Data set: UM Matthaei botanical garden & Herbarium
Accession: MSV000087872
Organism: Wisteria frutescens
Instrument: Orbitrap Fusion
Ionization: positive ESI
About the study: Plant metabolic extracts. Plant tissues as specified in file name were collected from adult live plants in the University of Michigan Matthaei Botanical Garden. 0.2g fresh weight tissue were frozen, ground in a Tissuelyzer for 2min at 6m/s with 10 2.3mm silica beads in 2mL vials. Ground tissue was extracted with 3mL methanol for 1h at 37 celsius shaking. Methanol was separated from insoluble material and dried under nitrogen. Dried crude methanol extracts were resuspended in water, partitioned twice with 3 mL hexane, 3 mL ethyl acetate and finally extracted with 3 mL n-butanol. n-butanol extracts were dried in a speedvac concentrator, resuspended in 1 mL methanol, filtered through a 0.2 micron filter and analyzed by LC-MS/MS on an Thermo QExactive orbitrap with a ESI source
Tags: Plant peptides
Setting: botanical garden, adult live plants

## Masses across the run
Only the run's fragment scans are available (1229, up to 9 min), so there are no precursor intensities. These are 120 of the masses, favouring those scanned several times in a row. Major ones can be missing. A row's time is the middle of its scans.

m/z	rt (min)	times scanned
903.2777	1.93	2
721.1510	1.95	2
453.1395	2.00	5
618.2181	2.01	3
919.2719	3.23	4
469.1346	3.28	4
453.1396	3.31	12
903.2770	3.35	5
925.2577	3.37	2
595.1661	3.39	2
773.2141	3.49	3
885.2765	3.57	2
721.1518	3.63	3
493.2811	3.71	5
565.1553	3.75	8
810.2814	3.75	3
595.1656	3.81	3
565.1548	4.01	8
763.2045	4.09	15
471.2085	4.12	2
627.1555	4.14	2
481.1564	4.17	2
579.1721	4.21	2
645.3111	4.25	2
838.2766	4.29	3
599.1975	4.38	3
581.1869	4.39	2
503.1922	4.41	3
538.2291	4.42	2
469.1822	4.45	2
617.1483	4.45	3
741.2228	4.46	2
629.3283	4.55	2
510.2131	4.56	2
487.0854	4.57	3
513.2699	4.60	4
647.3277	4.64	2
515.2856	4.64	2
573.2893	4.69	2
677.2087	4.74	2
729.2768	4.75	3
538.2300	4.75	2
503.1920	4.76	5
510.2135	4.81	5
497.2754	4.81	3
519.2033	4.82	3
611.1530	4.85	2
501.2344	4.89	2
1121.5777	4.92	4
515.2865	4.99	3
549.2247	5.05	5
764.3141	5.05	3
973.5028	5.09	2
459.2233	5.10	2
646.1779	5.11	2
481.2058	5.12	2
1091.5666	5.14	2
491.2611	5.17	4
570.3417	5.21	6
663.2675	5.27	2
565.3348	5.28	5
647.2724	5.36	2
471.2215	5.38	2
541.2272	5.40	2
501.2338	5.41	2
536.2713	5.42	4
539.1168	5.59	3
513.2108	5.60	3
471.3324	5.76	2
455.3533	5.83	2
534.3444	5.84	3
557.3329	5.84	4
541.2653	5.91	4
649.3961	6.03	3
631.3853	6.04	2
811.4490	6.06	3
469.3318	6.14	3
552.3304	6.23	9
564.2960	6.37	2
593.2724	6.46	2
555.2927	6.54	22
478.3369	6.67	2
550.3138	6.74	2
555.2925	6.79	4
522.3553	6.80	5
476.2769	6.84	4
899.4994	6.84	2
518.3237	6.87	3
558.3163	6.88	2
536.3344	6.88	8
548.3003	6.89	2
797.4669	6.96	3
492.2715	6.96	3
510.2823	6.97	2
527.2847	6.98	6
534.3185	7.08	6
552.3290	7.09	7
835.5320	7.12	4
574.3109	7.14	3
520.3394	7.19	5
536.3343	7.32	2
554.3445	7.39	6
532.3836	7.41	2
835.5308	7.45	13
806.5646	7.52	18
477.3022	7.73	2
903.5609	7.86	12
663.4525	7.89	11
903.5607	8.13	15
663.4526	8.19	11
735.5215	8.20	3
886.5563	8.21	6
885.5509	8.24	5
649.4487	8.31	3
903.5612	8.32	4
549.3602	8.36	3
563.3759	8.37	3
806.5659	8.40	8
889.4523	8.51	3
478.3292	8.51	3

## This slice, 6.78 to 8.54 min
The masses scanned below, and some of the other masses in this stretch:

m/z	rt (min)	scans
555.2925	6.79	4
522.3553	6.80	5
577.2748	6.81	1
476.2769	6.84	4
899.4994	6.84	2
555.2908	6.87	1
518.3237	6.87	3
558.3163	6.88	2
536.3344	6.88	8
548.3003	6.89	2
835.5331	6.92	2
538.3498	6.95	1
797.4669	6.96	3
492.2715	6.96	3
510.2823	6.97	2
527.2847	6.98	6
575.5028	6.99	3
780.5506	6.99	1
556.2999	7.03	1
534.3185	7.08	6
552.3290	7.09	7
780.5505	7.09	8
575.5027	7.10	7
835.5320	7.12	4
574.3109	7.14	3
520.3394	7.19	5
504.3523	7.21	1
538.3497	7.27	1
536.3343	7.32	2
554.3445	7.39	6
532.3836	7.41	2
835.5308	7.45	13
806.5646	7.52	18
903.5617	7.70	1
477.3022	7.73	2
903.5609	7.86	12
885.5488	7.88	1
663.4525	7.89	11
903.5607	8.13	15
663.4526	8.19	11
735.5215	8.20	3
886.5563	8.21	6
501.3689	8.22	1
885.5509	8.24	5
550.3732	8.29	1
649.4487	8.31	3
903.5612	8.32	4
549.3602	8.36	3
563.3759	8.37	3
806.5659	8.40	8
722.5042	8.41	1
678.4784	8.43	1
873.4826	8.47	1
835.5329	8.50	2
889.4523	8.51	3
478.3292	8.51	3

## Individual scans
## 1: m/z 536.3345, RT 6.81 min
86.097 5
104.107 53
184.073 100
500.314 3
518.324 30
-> Tentatively the lipid LPC 18:2;O (C26H50NO8P, [M+H]+).
Peaks:
86.097: C5H12N+
104.107: C5H14NO+
184.073: C5H15NO4P+
518.324: C26H49NO7P+

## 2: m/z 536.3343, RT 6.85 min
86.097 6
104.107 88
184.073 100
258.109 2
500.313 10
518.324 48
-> Tentatively the lipid LPC 18:2;O (C26H50NO8P, [M+H]+).
Peaks:
86.097: C5H12N+
104.107: C5H14NO+
184.073: C5H15NO4P+
500.313: C26H47NO6P+
518.324: C26H49NO7P+

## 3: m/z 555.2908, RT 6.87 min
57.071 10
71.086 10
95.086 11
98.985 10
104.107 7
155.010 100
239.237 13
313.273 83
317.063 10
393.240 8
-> Tentatively the lipid LPI 16:0 (C25H49O12P, [M+H-H2O]+).
Peaks:
57.071: C4H9+
71.086: C5H11+
95.086: C7H11+
98.985: H4O4P+
155.010: C3H8O5P+
239.237: C16H31O+
313.273: C19H37O3+
317.063: C9H18O10P+
393.240: C19H38O6P+

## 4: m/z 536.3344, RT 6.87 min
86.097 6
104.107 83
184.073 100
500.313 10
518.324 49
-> Tentatively the lipid LPC 18:2;O (C26H50NO8P, [M+H]+).
Peaks:
86.097: C5H12N+
104.107: C5H14NO+
184.073: C5H15NO4P+
500.313: C26H47NO6P+
518.324: C26H49NO7P+

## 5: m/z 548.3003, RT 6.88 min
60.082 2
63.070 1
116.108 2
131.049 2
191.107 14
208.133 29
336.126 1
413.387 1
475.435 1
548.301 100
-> Fragments with one fitting formula: 116.108 C6H14NO+, 60.082 C3H10N+. Formula: undetermined. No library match.

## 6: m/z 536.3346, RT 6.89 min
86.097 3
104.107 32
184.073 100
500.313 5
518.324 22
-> Tentatively the lipid LPC 18:2;O (C26H50NO8P, [M+H]+).
Peaks:
104.107: C5H14NO+
184.073: C5H15NO4P+
500.313: C26H47NO6P+
518.324: C26H49NO7P+

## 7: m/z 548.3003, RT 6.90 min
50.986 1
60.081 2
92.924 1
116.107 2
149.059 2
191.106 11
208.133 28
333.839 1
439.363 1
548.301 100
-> Fragments with one fitting formula: 60.081 C3H10N+. Candidate ion formulas, none certain: C33H42NO6+, score 0.48. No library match.

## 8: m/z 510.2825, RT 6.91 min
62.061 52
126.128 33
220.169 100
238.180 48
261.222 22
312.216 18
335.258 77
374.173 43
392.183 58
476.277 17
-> Fragments with one fitting formula: 126.128 C8H16N+, 62.061 C2H8NO+. Candidate ion formulas, none certain: C30H40NO6+, score 0.09. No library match.

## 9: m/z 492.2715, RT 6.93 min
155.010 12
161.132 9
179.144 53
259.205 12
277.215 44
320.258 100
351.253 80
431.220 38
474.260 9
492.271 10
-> Ion formula probably C23H43NO8P+.
Peaks:
155.010: C3H8O5P+
161.132: C12H17+
179.144: C12H19O+
259.205: C18H27O+
277.215: C18H29O2+
320.258: C20H34NO2+
351.253: C21H35O4+
431.220: C21H36O7P+
474.260: C23H41NO7P+
492.271: C23H43NO8P+ precursor
Ranked candidates for C23H42NO8P [M+H]+:
0.08 CCCc1oc(CCCCCCCCC(=O)OCC(O)COP(=O)(O)OCCN)c(C)c1C (in silico)
0.06 CCCc1oc(CCCCCCCCC(=O)OC(CO)COP(=O)(O)OCCN)c(C)c1C (in silico)
0.86 something else

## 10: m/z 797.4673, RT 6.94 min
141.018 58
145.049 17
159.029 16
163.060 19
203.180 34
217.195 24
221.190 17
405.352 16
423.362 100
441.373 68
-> Tentatively Soyasaponin III, CC1(C)CC(O)C2(C)CCC3(C)C(=CCC4C5(C)CCC(OC6OC(C(=O)O)C(O)C(O)C6OC6OC(CO)C(O)C(O)C6O)C(C)(CO)C5CCC43C)C2C1 or a related isomer (C42H68O14, [M+H]+).
Peaks:
141.018: C6H5O4+
145.049: C6H9O4+
159.029: C6H7O5+
163.060: C6H11O5+
203.180: C15H23+
217.195: C16H25+
221.190: C15H25O+
405.352: C30H45+
423.362: C30H47O+
441.373: C30H49O2+
Ranked candidates for C42H68O14 [M+H]+:
0.29 Soyasaponin III, CC1(C)CC(O)C2(C)CCC3(C)C(=CCC4C5(C)CCC(OC6OC(C(=O)O)C(O)C(O)C6OC6OC(CO)C(O)C(O)C6O)C(C)(CO)C5CCC43C)C2C1
0.71 something else

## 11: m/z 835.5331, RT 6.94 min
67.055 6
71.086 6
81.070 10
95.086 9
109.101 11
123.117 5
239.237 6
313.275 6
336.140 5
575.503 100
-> Likely formula C43H79O13P ([M+H]+, ion C43H80O13P+).
Peaks:
67.055: C5H7+
71.086: C5H11+
81.070: C6H9+
95.086: C7H11+
109.101: C8H13+
123.117: C9H15+
239.237: C16H31O+
313.275: C19H37O3+
575.503: C37H67O4+

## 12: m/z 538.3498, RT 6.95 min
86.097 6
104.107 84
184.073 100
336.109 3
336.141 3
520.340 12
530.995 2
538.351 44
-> [M+H]+ of LPC 18:1;O, C26H52NO8P.
Peaks:
86.097: C5H12N+
104.107: C5H14NO+
184.073: C5H15NO4P+
520.340: C26H51NO7P+
538.351: C26H53NO8P+ precursor

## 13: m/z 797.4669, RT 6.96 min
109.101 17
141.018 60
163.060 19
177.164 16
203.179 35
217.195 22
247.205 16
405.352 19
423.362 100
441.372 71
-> Tentatively Soyasaponin III, CC1(C)CC(O)C2(C)CCC3(C)C(=CCC4C5(C)CCC(OC6OC(C(=O)O)C(O)C(O)C6OC6OC(CO)C(O)C(O)C6O)C(C)(CO)C5CCC43C)C2C1 or a related isomer (C42H68O14, [M+H]+).
Peaks:
109.101: C8H13+
141.018: C6H5O4+
163.060: C6H11O5+
177.164: C13H21+
203.179: C15H23+
217.195: C16H25+
247.205: C17H27O+
405.352: C30H45+
423.362: C30H47O+
441.372: C30H49O2+
Ranked candidates for C42H68O14 [M+H]+:
0.29 Soyasaponin III, CC1(C)CC(O)C2(C)CCC3(C)C(=CCC4C5(C)CCC(OC6OC(C(=O)O)C(O)C(O)C6OC6OC(CO)C(O)C(O)C6O)C(C)(CO)C5CCC43C)C2C1
0.71 something else

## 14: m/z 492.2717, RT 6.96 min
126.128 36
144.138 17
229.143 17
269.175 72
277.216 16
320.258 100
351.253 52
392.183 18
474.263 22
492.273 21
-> Tentatively the lipid LPE 18:3;O (C23H42NO8P, [M+H]+).
Peaks:
126.128: C8H16N+
144.138: C8H18NO+
229.143: C12H21O4+
269.175: C15H25O4+
277.216: C18H29O2+
320.258: C20H34NO2+
351.253: C21H35O4+
392.183: C17H31NO7P+
474.263: C23H41NO7P+
492.273: C23H43NO8P+ precursor

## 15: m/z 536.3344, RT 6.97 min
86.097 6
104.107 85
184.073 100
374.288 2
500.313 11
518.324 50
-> Tentatively the lipid LPC 18:2;O (C26H50NO8P, [M+H]+).
Peaks:
86.097: C5H12N+
104.107: C5H14NO+
184.073: C5H15NO4P+
500.313: C26H47NO6P+
518.324: C26H49NO7P+

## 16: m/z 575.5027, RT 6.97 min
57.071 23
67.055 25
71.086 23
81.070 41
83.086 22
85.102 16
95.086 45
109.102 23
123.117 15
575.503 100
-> Composition C37H67O4+; not identified further. Likely class: Glycerolipids.
Peaks:
57.071: C4H9+
67.055: C5H7+
71.086: C5H11+
81.070: C6H9+
83.086: C6H11+
85.102: C6H13+
95.086: C7H11+
109.102: C8H13+
123.117: C9H15+
575.503: C37H67O4+ precursor

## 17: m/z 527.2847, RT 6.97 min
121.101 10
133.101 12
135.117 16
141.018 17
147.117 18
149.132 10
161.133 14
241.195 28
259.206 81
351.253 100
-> Composition C27H43O10+; not identified further.
Peaks:
121.101: C9H13+
133.101: C10H13+
135.117: C10H15+
141.018: C6H5O4+
147.117: C11H15+
149.132: C11H17+
161.133: C12H17+
241.195: C18H25+
259.206: C18H27O+
351.253: C21H35O4+

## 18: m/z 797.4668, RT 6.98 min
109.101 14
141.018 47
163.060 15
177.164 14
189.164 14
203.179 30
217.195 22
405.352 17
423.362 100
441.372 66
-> Tentatively Soyasaponin III, CC1(C)CC(O)C2(C)CCC3(C)C(=CCC4C5(C)CCC(OC6OC(C(=O)O)C(O)C(O)C6OC6OC(CO)C(O)C(O)C6O)C(C)(CO)C5CCC43C)C2C1 or a related isomer (C42H68O14, [M+H]+).
Peaks:
109.101: C8H13+
141.018: C6H5O4+
163.060: C6H11O5+
177.164: C13H21+
189.164: C14H21+
203.179: C15H23+
217.195: C16H25+
405.352: C30H45+
423.362: C30H47O+
441.372: C30H49O2+
Ranked candidates for C42H68O14 [M+H]+:
0.29 Soyasaponin III, CC1(C)CC(O)C2(C)CCC3(C)C(=CCC4C5(C)CCC(OC6OC(C(=O)O)C(O)C(O)C6OC6OC(CO)C(O)C(O)C6O)C(C)(CO)C5CCC43C)C2C1
0.71 something else

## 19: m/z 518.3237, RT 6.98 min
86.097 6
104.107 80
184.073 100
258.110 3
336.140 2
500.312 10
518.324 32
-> Comes out with scan 1, and together they fit one molecule, C26H50NO8P, as [M+H]+ there and [M+H-H2O]+ here. Without that clue: Lipid: LPC 18:3 (C26H48NO7P, [M+H]+). The chain is known only by its carbons and double bonds.
Peaks:
86.097: C5H12N+
104.107: C5H14NO+
184.073: C5H15NO4P+
500.312: C26H47NO6P+
518.324: C26H49NO7P+ precursor

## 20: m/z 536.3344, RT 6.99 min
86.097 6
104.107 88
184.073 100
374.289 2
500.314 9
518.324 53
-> Tentatively the lipid LPC 18:2;O (C26H50NO8P, [M+H]+).
Peaks:
86.097: C5H12N+
104.107: C5H14NO+
184.073: C5H15NO4P+
500.314: C26H47NO6P+
518.324: C26H49NO7P+

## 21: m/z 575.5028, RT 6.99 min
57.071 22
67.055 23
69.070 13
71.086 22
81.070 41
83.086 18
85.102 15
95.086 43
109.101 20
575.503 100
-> Composition C37H67O4+; not identified further.
Peaks:
57.071: C4H9+
67.055: C5H7+
69.070: C5H9+
71.086: C5H11+
81.070: C6H9+
83.086: C6H11+
85.102: C6H13+
95.086: C7H11+
109.101: C8H13+
575.503: C37H67O4+ precursor

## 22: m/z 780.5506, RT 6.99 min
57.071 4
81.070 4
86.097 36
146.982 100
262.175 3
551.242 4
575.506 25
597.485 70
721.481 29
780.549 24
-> Likely formula C42H80NO8P ([M+Na]+, ion C42H80NNaO8P+). Likely class: Glycerophospholipids.
Peaks:
86.097: C5H12N+
146.982: C2H5NaO4P+
721.481: C39H71NaO8P+
780.549: C42H80NNaO8P+ precursor

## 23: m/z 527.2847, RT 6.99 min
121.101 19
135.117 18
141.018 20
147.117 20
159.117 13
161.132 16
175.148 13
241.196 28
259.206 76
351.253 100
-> Composition C27H43O10+; not identified further.
Peaks:
121.101: C9H13+
135.117: C10H15+
141.018: C6H5O4+
147.117: C11H15+
159.117: C12H15+
161.132: C12H17+
175.148: C13H19+
241.196: C18H25+
259.206: C18H27O+
351.253: C21H35O4+

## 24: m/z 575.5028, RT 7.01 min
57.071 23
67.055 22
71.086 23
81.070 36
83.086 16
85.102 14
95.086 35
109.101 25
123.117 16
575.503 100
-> Likely formula C37H68O5 ([M+H-H2O]+, ion C37H67O4+). Likely class: Glycerolipids.
Peaks:
57.071: C4H9+
67.055: C5H7+
71.086: C5H11+
81.070: C6H9+
83.086: C6H11+
85.102: C6H13+
95.086: C7H11+
109.101: C8H13+
123.117: C9H15+
575.503: C37H67O4+ precursor

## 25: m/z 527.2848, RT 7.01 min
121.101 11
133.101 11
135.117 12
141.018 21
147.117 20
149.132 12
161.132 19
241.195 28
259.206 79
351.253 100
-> Composition C27H43O10+; not identified further.
Peaks:
121.101: C9H13+
133.101: C10H13+
135.117: C10H15+
141.018: C6H5O4+
147.117: C11H15+
149.132: C11H17+
161.132: C12H17+
241.195: C18H25+
259.206: C18H27O+
351.253: C21H35O4+

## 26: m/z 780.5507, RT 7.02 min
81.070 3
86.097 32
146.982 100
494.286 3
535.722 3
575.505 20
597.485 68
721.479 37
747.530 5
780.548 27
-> Likely formula C42H80NO8P ([M+Na]+, ion C42H80NNaO8P+). Likely class: Glycerophospholipids.
Peaks:
86.097: C5H12N+
146.982: C2H5NaO4P+
721.479: C39H71NaO8P+
780.548: C42H80NNaO8P+ precursor

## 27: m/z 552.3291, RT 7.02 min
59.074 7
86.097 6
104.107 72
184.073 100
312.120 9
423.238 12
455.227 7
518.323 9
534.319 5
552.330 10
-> Tentatively the lipid LPC 18:2;O2 (C26H50NO9P, [M+H]+).
Peaks:
86.097: C5H12N+
104.107: C5H14NO+
184.073: C5H15NO4P+
312.120: C11H23NO7P+
534.319: C26H49NO8P+
552.330: C26H51NO9P+ precursor

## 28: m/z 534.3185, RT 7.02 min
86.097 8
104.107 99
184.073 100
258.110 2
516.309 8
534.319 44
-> Comes out with scan 27, and the two masses fit one molecule, C26H50NO9P, as [M+H]+ there and [M+H-H2O]+ here. From this scan alone: Likely the lipid PC 18:2 (C26H48NO8P, [M+H]+).
Peaks:
86.097: C5H12N+
104.107: C5H14NO+
184.073: C5H15NO4P+
516.309: C26H47NO7P+
534.319: C26H49NO8P+ precursor

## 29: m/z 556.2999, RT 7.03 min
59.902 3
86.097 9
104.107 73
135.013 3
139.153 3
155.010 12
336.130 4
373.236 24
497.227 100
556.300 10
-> Elutes with scan 28, and the two masses fit one molecule, C26H48NO8P, as [M+H]+ there and [M+Na]+ here. The ion is then C26H48NNaO8P+.
Peaks:
86.097: C5H12N+
104.107: C5H14NO+
497.227: C23H39NaO8P+
556.300: C26H48NNaO8P+ precursor
Ranked candidates for C26H48NO8P [M+Na]+:
0.12 CCCCCc1oc(CCCCCCC(=O)OCC(O)COP(=O)([O-])OCC[N+](C)(C)C)c(C)c1C (in silico)
0.05 CCCCCc1oc(CCCCCCC(=O)OC(CO)COP(=O)([O-])OCC[N+](C)(C)C)c(C)c1C (in silico)
0.83 something else

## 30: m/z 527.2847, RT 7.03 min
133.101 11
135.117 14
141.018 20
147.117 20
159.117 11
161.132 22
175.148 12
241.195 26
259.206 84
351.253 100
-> Composition C27H43O10+; not identified further.
Peaks:
133.101: C10H13+
135.117: C10H15+
141.018: C6H5O4+
147.117: C11H15+
159.117: C12H15+
161.132: C12H17+
175.148: C13H19+
241.195: C18H25+
259.206: C18H27O+
351.253: C21H35O4+

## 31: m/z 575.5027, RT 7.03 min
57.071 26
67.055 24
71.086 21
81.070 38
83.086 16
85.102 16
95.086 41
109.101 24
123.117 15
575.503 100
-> Composition C37H67O4+; not identified further.
Peaks:
57.071: C4H9+
67.055: C5H7+
71.086: C5H11+
81.070: C6H9+
83.086: C6H11+
85.102: C6H13+
95.086: C7H11+
109.101: C8H13+
123.117: C9H15+
575.503: C37H67O4+ precursor

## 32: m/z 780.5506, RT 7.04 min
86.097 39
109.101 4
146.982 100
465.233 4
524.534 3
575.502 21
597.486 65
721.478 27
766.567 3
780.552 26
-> Likely formula C42H80NO8P ([M+Na]+, ion C42H80NNaO8P+).
Peaks:
86.097: C5H12N+
146.982: C2H5NaO4P+
721.478: C39H71NaO8P+
780.552: C42H80NNaO8P+ precursor

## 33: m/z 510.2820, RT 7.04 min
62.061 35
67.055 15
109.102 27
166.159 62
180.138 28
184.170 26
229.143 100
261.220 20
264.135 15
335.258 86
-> Ion formula probably C23H45NO9P+. Another ion of the same compound would help confirm this.
Peaks:
62.061: C2H8NO+
67.055: C5H7+
109.102: C8H13+
166.159: C11H20N+
180.138: C11H18NO+
184.170: C11H22NO+
229.143: C12H21O4+
261.220: C18H29O+
264.135: C11H23NO4P+
335.258: C21H35O3+

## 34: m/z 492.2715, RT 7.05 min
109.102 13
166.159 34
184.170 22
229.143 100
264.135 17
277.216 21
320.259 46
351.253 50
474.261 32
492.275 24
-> Tentatively the lipid LPE 18:3;O (C23H42NO8P, [M+H]+). A better scan would help confirm this.
Peaks:
109.102: C8H13+
166.159: C11H20N+
184.170: C11H22NO+
229.143: C12H21O4+
264.135: C11H23NO4P+
277.216: C18H29O2+
320.259: C20H34NO2+
351.253: C21H35O4+
474.261: C23H41NO7P+
492.275: C23H43NO8P+ precursor

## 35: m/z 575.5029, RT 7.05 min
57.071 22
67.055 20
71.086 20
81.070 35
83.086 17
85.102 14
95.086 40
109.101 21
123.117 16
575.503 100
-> Likely formula C37H68O5 ([M+H-H2O]+, ion C37H67O4+).
Peaks:
57.071: C4H9+
67.055: C5H7+
71.086: C5H11+
81.070: C6H9+
83.086: C6H11+
85.102: C6H13+
95.086: C7H11+
109.101: C8H13+
123.117: C9H15+
575.503: C37H67O4+ precursor

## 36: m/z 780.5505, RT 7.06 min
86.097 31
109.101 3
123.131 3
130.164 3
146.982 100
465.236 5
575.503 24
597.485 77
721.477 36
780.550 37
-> Likely formula C42H80NO8P ([M+Na]+, ion C42H80NNaO8P+).
Peaks:
86.097: C5H12N+
146.982: C2H5NaO4P+
465.236: C23H39NaO6P+
721.477: C39H71NaO8P+
780.550: C42H80NNaO8P+ precursor

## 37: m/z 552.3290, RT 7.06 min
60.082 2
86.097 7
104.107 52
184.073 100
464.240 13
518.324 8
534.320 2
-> Tentatively the lipid LPC 18:2;O2 (C26H50NO9P, [M+H]+).
Peaks:
86.097: C5H12N+
104.107: C5H14NO+
184.073: C5H15NO4P+
464.240: C21H39NO8P+

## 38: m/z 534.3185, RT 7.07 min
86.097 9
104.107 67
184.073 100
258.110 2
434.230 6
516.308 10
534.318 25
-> Appears at about the same time as scan 27, and the two masses fit one molecule, C26H50NO9P, as [M+H]+ there and [M+H-H2O]+ here. From this scan alone: Likely the lipid PC 18:2 (C26H48NO8P, [M+H]+).
Peaks:
86.097: C5H12N+
104.107: C5H14NO+
184.073: C5H15NO4P+
434.230: C20H37NO7P+
516.308: C26H47NO7P+
534.318: C26H49NO8P+ precursor

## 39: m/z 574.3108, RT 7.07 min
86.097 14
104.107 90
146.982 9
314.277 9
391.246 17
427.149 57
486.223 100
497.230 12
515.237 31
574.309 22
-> Appears at about the same time as scan 27, and together they fit one molecule, C26H50NO9P, as [M+H]+ there and [M+Na]+ here. Tentatively the lipid LPC 18:2;O2 (C26H50NO9P, [M+Na]+).
Peaks:
86.097: C5H12N+
104.107: C5H14NO+
146.982: C2H5NaO4P+
486.223: C21H38NNaO8P+
515.237: C23H41NaO9P+
574.309: C26H50NNaO9P+ precursor

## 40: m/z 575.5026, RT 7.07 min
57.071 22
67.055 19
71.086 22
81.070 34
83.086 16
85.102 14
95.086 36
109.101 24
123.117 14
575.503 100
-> Likely formula C37H68O5 ([M+H-H2O]+, ion C37H67O4+).
Peaks:
57.071: C4H9+
67.055: C5H7+
71.086: C5H11+
81.070: C6H9+
83.086: C6H11+
85.102: C6H13+
95.086: C7H11+
109.101: C8H13+
123.117: C9H15+
575.503: C37H67O4+ precursor

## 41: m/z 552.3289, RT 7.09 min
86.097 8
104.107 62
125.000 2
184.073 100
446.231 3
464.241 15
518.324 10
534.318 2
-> Tentatively the lipid LPC 18:2;O2 (C26H50NO9P, [M+H]+).
Peaks:
86.097: C5H12N+
104.107: C5H14NO+
184.073: C5H15NO4P+
464.241: C21H39NO8P+

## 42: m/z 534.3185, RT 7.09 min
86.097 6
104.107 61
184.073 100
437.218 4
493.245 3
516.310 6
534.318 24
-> Appears at about the same time as scan 27, and together they fit one molecule, C26H50NO9P, as [M+H]+ there and [M+H-H2O]+ here. Without that clue: Likely the lipid PC 18:2 (C26H48NO8P, [M+H]+).
Peaks:
86.097: C5H12N+
104.107: C5H14NO+
184.073: C5H15NO4P+
516.310: C26H47NO7P+
534.318: C26H49NO8P+ precursor

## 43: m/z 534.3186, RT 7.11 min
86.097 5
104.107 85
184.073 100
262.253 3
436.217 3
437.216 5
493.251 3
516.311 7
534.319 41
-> Comes out with scan 27, and together they fit one molecule, C26H50NO9P, as [M+H]+ there and [M+H-H2O]+ here. Without that clue: Likely the lipid PC 18:2 (C26H48NO8P, [M+H]+).
Peaks:
86.097: C5H12N+
104.107: C5H14NO+
184.073: C5H15NO4P+
516.311: C26H47NO7P+
534.319: C26H49NO8P+ precursor

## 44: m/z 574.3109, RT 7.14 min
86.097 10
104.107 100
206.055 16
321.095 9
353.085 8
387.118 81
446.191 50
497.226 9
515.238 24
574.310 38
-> Appears at about the same time as scan 27, and together they fit one molecule, C26H50NO9P, as [M+H]+ there and [M+Na]+ here. Tentatively the lipid LPC 18:2;O2 (C26H50NO9P, [M+Na]+).
Peaks:
86.097: C5H12N+
104.107: C5H14NO+
206.055: C5H14NNaO4P+
387.118: C15H25NaO8P+
446.191: C18H34NNaO8P+
515.238: C23H41NaO9P+
574.310: C26H50NNaO9P+ precursor

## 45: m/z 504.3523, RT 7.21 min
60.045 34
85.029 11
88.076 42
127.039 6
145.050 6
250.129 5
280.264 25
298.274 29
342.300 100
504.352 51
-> Losses from the precursor: C6H10O5 to 342.300. Candidate ion formulas, none certain: C26H50NO8+, score 0.50. Under C26H50NO8+: assigned ions: 342.300 C20H40NO3+, 298.274 C18H36NO2+, 280.264 C18H34NO+, 250.129 C10H20NO6+, 145.050 C6H9O4+, 127.039 C6H7O3+, 88.076 C4H10NO+, 85.029 C4H5O2+, 60.045 C2H6NO+. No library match.

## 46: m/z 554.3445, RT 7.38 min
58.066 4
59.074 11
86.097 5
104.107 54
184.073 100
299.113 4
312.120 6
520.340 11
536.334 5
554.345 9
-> Tentatively the lipid PC 18:0;O (C26H52NO9P, [M+H]+).
Peaks:
86.097: C5H12N+
104.107: C5H14NO+
184.073: C5H15NO4P+
312.120: C11H23NO7P+
536.334: C26H51NO8P+
554.345: C26H53NO9P+ precursor

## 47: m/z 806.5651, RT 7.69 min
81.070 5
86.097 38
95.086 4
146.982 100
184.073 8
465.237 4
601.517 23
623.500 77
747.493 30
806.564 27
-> Likely formula C44H82NO8P ([M+Na]+, ion C44H82NNaO8P+).
Peaks:
81.070: C6H9+
86.097: C5H12N+
146.982: C2H5NaO4P+
747.493: C41H73NaO8P+
806.564: C44H82NNaO8P+ precursor

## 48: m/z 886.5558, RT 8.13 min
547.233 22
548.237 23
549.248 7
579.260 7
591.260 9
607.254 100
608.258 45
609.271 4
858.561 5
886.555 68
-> Tentatively Pheophytin-b, C=Cc1c(C)c2cc3nc(c4c5[nH]c(cc6nc(cc1[nH]2)C(C=O)=C6CC)c(C)c5C(=O)C4C(=O)OC)C(CCC(=O)OCC=C(C)CCCC(C)CCCC(C)CCCC(C)C)C3C or a related isomer (C55H72N4O6, [M+H]+). Likely class: Tetrapyrroles and derivatives. What was isolated is the M+1 isotope of that ion.

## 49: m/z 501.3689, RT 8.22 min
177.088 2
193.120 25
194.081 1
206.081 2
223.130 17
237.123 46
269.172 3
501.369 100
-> Ion formula probably C30H49N2O4+. Another ion of the same compound would help confirm this.
Peaks:
193.120: C7H17N2O4+
237.123: C12H17N2O3+
501.369: C30H49N2O4+ precursor

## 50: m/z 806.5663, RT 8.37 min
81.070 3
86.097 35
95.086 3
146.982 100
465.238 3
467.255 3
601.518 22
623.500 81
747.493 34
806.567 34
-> Likely formula C44H82NO8P ([M+Na]+, ion C44H82NNaO8P+). Likely class: Glycerophospholipids.
Peaks:
86.097: C5H12N+
146.982: C2H5NaO4P+
747.493: C41H73NaO8P+
806.567: C44H82NNaO8P+ precursor

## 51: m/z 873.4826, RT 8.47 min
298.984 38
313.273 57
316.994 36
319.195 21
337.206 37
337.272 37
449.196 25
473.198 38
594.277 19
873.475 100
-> Formula: undetermined. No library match.

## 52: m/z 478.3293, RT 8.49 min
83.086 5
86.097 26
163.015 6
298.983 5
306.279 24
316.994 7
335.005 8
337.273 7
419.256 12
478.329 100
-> Ion formula probably C24H49NO6P+.
Peaks:
83.086: C6H11+
86.097: C5H12N+
163.015: C5H8O4P+
306.279: C20H36NO+
337.273: C21H37O3+
419.256: C21H40O6P+
478.329: C24H49NO6P+ precursor

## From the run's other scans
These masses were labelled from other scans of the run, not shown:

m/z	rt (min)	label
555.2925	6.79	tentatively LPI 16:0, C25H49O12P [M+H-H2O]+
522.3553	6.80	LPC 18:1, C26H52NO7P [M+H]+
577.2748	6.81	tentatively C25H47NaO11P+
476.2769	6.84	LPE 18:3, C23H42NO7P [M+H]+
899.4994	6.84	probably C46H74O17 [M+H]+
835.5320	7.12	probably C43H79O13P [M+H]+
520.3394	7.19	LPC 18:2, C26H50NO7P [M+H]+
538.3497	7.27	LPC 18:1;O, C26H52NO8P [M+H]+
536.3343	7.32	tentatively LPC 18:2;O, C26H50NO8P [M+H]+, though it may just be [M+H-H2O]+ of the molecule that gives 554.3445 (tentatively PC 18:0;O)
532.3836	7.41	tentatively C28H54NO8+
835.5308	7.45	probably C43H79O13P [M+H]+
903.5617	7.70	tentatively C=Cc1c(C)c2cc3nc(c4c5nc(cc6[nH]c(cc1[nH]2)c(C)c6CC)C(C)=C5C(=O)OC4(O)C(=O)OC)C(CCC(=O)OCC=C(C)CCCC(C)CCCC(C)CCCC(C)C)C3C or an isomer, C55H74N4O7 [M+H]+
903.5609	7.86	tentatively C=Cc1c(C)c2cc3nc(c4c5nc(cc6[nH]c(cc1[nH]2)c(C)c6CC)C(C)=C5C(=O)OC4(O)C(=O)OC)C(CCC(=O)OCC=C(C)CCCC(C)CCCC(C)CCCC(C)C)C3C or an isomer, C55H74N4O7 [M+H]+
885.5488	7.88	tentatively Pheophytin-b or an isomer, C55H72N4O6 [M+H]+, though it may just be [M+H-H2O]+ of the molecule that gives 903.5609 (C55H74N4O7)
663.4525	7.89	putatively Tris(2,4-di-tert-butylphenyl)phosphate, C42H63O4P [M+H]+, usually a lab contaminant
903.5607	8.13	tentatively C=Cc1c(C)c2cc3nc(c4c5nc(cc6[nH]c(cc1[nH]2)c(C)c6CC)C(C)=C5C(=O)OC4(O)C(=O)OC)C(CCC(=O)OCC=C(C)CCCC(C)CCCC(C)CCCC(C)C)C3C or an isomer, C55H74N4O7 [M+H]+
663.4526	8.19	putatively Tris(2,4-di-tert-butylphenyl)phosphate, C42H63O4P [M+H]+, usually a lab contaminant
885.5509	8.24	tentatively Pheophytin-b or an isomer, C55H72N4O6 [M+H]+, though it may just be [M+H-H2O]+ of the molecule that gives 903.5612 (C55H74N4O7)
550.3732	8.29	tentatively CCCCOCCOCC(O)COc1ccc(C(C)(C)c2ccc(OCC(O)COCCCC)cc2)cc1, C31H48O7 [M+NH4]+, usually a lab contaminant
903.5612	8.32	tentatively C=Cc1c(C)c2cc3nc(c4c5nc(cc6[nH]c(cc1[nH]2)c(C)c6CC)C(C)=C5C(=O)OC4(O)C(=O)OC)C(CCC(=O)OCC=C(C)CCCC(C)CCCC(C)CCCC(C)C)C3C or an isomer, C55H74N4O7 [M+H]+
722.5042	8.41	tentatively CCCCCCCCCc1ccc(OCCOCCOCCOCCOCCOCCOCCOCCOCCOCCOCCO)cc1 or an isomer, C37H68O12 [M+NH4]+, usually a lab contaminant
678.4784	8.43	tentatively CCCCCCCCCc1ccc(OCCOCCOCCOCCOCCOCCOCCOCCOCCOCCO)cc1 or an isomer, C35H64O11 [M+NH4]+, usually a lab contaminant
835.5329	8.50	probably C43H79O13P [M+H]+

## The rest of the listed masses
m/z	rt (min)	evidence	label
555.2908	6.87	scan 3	tentatively LPI 16:0, C25H49O12P [M+H-H2O]+
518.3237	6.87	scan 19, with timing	LPC 18:3, C26H48NO7P [M+H]+, though it may just be [M+H-H2O]+ of the molecule that gives 536.3344 (tentatively LPC 18:2;O)
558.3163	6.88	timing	probably [M+Na]+ of the molecule that gives 536.3344 (tentatively LPC 18:2;O)
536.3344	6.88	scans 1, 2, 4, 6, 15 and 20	tentatively LPC 18:2;O, C26H50NO8P [M+H]+
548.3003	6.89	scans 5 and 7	no label
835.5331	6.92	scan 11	probably C43H79O13P [M+H]+
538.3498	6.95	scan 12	LPC 18:1;O, C26H52NO8P [M+H]+
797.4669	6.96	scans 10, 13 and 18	tentatively Soyasaponin III or an isomer, C42H68O14 [M+H]+
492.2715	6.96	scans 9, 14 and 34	tentatively LPE 18:3;O, C23H42NO8P [M+H]+
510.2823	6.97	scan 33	tentatively C23H45NO9P+
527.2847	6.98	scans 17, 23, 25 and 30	C27H43O10+
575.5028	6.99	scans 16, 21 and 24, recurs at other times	probably C37H68O5 [M+H-H2O]+ (perhaps background, or a peak's tail)
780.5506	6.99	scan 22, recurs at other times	probably C42H80NO8P [M+Na]+ (perhaps background, or a peak's tail)
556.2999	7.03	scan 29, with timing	probably [M+Na]+ of the molecule that gives 534.3185 (likely PC 18:2)
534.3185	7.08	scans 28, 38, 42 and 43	likely PC 18:2, C26H48NO8P [M+H]+
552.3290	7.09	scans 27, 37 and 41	tentatively LPC 18:2;O2, C26H50NO9P [M+H]+
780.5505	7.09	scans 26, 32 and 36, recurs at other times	probably C42H80NO8P [M+Na]+ (perhaps background, or a peak's tail)
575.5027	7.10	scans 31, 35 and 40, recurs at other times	probably C37H68O5 [M+H-H2O]+ (perhaps background, or a peak's tail)
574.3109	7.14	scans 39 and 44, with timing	probably [M+Na]+ of the molecule that gives 552.3290 (tentatively LPC 18:2;O2)
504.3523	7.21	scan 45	no label
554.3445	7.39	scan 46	tentatively PC 18:0;O, C26H52NO9P [M+H]+
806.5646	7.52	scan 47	probably C44H82NO8P [M+Na]+
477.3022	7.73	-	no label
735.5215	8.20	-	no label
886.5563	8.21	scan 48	perhaps an isotope peak of C55H73N4O6+
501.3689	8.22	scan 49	tentatively C30H49N2O4+
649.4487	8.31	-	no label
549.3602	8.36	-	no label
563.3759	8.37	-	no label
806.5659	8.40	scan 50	probably C44H82NO8P [M+Na]+
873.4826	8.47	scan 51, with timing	probably [M+K]+ of the molecule that gives 835.5329 (C43H79O13P)
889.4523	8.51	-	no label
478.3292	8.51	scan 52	tentatively C24H49NO6P+

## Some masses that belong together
- At 6.88 min, 2 masses probably come from one molecule, tentatively LPC 18:2;O (C26H50NO8P): 536.3344 [M+H]+ and 558.3163 [M+Na]+.
- At 7.08 min, 2 masses probably come from one molecule, likely PC 18:2 (C26H48NO8P): 534.3185 [M+H]+ and 556.2999 [M+Na]+.
- At 7.09 min, 2 masses probably come from one molecule, tentatively LPC 18:2;O2 (C26H50NO9P): 552.3290 [M+H]+ and 574.3109 [M+Na]+.
- At 8.50 min, 2 masses probably come from one molecule, C43H79O13P: 835.5329 [M+H]+ and 873.4826 [M+K]+.